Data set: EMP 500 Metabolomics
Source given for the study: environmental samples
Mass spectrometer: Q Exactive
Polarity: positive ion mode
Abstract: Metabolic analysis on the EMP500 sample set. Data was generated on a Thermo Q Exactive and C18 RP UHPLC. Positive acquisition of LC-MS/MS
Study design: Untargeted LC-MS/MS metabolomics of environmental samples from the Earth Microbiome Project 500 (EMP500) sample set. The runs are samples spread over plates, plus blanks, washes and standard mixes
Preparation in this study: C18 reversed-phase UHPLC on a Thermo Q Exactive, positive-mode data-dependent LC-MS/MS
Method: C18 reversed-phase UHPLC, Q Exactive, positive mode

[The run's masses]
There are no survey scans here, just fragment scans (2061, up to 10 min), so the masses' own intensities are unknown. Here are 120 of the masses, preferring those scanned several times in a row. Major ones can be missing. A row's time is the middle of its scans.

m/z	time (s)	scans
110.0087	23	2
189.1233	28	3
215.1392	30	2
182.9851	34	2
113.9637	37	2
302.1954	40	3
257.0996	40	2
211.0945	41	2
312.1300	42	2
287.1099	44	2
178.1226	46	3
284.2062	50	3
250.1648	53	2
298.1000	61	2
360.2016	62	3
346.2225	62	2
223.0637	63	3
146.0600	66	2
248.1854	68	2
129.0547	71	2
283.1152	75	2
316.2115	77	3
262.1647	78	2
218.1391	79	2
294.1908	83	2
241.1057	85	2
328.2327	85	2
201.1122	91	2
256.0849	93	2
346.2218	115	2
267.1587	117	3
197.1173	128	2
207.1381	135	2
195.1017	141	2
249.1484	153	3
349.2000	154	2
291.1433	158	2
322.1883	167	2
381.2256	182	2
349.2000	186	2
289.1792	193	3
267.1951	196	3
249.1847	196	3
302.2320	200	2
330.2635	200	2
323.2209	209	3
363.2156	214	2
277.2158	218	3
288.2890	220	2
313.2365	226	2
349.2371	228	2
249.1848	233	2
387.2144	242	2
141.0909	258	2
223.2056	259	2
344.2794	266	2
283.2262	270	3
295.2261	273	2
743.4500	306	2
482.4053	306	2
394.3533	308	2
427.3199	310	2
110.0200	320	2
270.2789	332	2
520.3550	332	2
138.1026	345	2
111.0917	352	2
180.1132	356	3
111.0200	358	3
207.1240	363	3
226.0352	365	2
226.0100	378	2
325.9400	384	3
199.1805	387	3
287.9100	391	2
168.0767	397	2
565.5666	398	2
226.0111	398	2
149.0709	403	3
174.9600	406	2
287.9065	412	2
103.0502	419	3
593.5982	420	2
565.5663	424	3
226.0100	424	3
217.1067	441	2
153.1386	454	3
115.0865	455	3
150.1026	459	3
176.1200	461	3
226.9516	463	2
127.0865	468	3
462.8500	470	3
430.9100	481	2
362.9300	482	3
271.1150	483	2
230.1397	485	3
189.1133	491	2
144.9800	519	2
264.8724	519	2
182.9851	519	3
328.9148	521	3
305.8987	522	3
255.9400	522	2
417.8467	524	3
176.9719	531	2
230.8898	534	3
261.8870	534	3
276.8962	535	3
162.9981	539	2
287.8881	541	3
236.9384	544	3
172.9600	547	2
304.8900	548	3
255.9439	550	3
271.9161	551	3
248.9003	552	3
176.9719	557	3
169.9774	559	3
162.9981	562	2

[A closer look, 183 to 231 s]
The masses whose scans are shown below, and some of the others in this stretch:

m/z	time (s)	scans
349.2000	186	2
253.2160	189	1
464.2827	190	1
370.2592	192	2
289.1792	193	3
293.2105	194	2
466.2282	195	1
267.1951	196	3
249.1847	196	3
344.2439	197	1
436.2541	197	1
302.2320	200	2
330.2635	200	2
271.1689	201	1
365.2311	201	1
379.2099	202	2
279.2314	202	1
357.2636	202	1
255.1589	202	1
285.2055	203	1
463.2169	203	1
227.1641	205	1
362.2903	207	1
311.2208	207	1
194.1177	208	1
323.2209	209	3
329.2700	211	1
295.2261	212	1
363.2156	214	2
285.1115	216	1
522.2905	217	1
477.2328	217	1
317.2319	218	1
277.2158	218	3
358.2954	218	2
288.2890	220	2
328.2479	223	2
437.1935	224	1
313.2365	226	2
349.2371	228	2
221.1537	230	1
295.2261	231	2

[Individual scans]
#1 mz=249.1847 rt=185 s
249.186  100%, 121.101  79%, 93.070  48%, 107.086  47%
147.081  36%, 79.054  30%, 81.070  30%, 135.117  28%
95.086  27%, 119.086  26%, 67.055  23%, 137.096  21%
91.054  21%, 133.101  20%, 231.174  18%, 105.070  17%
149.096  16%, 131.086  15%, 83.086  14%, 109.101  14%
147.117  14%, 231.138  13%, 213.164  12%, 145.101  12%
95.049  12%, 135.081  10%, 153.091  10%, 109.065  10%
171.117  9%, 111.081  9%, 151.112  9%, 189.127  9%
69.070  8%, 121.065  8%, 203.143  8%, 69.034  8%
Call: Ion formula C16H25O2+; adduct and structure open.

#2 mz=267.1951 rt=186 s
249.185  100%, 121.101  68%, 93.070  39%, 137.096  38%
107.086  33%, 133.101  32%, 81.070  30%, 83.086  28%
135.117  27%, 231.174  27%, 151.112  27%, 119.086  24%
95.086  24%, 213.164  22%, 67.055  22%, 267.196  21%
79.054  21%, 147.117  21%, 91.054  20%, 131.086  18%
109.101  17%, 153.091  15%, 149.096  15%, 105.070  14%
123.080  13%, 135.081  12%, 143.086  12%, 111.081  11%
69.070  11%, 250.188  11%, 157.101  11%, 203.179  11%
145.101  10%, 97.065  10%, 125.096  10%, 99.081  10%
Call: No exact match. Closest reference: FA 18:2;O3 ([M+H-2H2O]+ 293.2111), shifted by -26.0157 (-C2H2). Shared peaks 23, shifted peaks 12. That gives C16H27O3+. Treat the relationship as a lead only.

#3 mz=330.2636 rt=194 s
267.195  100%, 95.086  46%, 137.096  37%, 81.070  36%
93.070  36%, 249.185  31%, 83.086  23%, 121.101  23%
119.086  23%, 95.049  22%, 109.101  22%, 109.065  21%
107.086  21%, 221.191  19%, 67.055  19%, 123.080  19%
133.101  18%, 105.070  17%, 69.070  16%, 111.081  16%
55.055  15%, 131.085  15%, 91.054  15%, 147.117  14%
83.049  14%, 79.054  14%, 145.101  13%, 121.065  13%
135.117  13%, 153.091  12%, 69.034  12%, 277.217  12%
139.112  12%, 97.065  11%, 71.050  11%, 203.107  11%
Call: Likely formula C18H32O4 ([M+NH4]+, ion C18H36NO4+).

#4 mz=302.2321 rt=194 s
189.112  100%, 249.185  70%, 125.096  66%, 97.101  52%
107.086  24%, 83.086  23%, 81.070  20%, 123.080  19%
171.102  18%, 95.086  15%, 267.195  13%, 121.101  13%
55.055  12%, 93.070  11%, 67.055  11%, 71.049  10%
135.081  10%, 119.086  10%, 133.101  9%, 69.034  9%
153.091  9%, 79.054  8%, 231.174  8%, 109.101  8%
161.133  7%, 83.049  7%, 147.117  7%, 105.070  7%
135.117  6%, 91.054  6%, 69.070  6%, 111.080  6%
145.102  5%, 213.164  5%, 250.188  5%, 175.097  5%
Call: Likely formula C16H28O4 ([M+NH4]+, ion C16H32NO4+).

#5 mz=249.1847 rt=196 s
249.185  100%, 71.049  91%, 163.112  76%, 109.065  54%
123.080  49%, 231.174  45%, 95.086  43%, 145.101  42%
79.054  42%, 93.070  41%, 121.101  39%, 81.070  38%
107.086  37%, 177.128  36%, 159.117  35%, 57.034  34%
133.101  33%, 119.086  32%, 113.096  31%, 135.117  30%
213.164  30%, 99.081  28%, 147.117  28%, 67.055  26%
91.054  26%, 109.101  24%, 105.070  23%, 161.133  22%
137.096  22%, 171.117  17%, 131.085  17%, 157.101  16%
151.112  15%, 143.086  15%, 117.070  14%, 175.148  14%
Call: Elutes with scan 4, and together they fit one molecule, C16H28O4, as [M+NH4]+ there and [M+H-2H2O]+ here. That would make the ion C16H25O2+.

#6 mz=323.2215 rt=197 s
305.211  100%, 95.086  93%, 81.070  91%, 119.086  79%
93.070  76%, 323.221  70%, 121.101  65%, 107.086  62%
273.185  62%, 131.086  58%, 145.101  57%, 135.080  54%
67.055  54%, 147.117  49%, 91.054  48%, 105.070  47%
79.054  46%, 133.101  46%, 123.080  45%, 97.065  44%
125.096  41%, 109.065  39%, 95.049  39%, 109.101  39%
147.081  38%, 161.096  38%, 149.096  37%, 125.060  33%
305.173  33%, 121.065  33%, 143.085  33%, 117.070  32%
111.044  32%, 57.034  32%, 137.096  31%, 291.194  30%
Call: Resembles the [M+H]+ spectrum of 5-(1,2,4a,5-tetramethyl-7-oxo-3,4,8,8a-tetrahydro-2H-naphthalen-1-yl)-3-methylpentanoic acid (CC1=CC(=O)CC2C1(C)CCC(C)C2(C)CCC(C)CC(=O)O, m/z 321.2424); the precursor differs by +O -CH2. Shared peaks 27, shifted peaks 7. So [M+H]+ of C19H30O4. The link is tentative.

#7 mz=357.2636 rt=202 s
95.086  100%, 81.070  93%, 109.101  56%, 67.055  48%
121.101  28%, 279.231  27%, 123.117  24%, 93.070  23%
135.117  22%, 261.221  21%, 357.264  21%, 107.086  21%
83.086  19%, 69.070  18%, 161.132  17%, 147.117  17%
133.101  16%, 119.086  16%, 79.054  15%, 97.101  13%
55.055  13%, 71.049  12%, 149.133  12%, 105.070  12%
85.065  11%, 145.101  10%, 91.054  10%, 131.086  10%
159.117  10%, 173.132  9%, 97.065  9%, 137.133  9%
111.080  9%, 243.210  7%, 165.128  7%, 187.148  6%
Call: Likely formula C20H36O5 ([M+H]+, ion C20H37O5+).

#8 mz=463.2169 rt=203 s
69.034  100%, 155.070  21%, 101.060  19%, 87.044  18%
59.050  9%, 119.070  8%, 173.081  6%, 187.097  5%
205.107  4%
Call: Ion formula C21H35O11+; adduct and structure open. Class: Carboxylic acids and derivatives.

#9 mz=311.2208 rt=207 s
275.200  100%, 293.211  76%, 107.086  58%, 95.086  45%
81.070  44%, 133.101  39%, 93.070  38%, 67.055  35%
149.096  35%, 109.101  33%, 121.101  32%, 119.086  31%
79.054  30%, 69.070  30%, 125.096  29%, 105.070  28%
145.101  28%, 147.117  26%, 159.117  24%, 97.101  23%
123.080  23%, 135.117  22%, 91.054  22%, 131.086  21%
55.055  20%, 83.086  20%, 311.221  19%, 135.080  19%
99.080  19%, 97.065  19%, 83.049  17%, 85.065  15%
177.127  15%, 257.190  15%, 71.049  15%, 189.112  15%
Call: Ion formula C18H31O4+; adduct and structure open. Class: Fatty Acyls.

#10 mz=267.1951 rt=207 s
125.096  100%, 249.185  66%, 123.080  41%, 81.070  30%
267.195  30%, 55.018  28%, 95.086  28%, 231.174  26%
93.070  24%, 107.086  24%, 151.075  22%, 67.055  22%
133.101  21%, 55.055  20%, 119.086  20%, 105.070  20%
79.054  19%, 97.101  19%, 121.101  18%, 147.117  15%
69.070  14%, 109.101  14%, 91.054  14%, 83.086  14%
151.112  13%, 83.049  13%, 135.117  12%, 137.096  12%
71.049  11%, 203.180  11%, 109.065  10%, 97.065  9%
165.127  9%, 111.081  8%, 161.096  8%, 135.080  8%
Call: This mass peaks at the same time as that of scan 4, and the two masses fit one molecule, C16H28O4, as [M+NH4]+ there and [M+H-H2O]+ here. The ion is then C16H27O3+.

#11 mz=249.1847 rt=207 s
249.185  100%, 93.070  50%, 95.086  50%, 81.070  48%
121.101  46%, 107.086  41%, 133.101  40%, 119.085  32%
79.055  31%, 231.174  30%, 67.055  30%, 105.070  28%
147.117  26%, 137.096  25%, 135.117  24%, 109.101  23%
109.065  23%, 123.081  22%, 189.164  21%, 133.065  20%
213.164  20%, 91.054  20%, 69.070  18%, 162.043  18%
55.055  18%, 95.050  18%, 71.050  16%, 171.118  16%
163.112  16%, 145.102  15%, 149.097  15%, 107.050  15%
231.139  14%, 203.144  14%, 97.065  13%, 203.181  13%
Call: This mass peaks at the same time as that of scan 4, and the two masses fit one molecule, C16H28O4, as [M+NH4]+ there and [M+H-2H2O]+ here. So this ion is probably C16H25O2+.

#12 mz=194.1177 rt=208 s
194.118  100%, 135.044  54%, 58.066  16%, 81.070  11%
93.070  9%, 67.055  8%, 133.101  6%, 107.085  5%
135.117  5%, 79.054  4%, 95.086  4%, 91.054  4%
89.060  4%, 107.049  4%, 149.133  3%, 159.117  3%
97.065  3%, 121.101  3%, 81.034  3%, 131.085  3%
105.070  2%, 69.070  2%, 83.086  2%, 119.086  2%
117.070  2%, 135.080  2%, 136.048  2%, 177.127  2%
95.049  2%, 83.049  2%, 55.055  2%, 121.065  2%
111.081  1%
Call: Ion formula C11H16NO2+; adduct and structure open.

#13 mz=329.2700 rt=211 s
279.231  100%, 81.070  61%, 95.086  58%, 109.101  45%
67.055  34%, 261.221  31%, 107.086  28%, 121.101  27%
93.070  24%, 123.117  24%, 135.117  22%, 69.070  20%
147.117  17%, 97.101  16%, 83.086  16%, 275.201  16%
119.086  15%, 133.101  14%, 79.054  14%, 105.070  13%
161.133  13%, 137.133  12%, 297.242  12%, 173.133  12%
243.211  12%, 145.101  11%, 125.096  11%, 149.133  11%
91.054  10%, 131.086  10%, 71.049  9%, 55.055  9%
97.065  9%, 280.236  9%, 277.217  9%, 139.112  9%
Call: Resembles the [M+H]+ spectrum of FA 18:1;O2 (m/z 315.2530); the precursor differs by +CH2. 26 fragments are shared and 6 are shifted. That gives C19H36O4 ([M+H]+). Probably one more CH2 (methylated form or homolog); the site is not known. Treat the relationship as a lead only.

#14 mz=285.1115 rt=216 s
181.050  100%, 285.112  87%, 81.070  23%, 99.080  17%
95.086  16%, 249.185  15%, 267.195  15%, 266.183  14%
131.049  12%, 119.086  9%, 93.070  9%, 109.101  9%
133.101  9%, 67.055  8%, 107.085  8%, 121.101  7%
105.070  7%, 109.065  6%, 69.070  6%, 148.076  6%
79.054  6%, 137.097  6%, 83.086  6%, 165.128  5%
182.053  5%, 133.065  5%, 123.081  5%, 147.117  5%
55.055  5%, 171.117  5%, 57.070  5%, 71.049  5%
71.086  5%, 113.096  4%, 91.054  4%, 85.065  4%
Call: Likely formula C17H16O4 ([M+H]+, ion C17H17O4+).

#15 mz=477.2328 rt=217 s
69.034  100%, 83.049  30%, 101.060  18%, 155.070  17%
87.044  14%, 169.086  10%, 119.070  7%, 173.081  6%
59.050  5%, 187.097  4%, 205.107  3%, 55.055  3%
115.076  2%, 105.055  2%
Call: Ion formula C22H37O11+; adduct and structure open. Class: Carboxylic acids and derivatives.

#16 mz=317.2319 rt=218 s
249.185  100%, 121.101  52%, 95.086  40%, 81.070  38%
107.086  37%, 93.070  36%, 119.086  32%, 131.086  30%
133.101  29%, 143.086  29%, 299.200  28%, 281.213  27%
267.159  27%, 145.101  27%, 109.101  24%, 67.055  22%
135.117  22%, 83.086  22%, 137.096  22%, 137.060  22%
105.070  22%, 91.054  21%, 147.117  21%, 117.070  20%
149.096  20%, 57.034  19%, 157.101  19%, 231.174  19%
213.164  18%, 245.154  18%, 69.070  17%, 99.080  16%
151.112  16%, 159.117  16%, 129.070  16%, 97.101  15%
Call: Likely formula C17H32O5 ([M+H]+, ion C17H33O5+).

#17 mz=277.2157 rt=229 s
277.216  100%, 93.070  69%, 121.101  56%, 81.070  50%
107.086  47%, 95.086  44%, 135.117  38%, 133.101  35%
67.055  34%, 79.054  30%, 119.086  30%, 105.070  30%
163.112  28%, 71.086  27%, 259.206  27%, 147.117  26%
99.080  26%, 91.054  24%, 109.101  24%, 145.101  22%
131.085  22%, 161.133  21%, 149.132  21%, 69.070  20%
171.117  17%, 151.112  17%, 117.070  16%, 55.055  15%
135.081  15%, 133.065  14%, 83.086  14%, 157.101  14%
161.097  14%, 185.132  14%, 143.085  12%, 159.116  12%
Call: Ion formula C18H29O2+; adduct and structure open.

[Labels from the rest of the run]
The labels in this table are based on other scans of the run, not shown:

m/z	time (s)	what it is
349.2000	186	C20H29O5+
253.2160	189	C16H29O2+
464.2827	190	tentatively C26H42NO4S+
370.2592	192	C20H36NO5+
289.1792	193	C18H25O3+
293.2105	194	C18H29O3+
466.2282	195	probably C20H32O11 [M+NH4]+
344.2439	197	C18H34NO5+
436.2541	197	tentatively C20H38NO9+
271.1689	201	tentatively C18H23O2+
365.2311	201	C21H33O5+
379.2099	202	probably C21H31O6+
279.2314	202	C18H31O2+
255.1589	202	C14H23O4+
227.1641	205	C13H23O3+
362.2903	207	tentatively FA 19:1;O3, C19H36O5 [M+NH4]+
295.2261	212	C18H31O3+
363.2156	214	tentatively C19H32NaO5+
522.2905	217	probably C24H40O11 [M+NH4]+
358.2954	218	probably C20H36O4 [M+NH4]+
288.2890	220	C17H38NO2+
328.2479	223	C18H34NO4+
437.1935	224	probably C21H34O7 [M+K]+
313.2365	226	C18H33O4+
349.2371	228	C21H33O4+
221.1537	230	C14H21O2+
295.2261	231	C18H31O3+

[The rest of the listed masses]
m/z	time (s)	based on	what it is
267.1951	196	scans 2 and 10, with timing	probably [M+H-H2O]+ of the molecule that gives 302.2320 (C16H28O4)
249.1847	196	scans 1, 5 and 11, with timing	probably [M+H-2H2O]+ of the molecule that gives 302.2320 (C16H28O4)
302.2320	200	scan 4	probably C16H28O4 [M+NH4]+
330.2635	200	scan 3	probably C18H32O4 [M+NH4]+
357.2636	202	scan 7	probably C20H36O5 [M+H]+
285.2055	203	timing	probably [M+H]+ of the molecule that gives 302.2320 (C16H28O4)
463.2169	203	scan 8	C21H35O11+
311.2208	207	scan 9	C18H31O4+
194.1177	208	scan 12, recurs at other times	C11H16NO2+ (perhaps background, or a peak's tail)
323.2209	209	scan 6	probably C19H30O4 [M+H]+
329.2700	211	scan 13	probably C19H36O4 [M+H]+
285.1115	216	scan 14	probably C17H16O4 [M+H]+
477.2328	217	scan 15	C22H37O11+
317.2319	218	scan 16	probably C17H32O5 [M+H]+
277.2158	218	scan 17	C18H29O2+

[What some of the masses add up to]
- At 200 s, 4 masses probably come from one molecule, C16H28O4: 302.2320 [M+NH4]+, 285.2055 [M+H]+, 267.1951 [M+H-H2O]+ and 249.1847 [M+H-2H2O]+.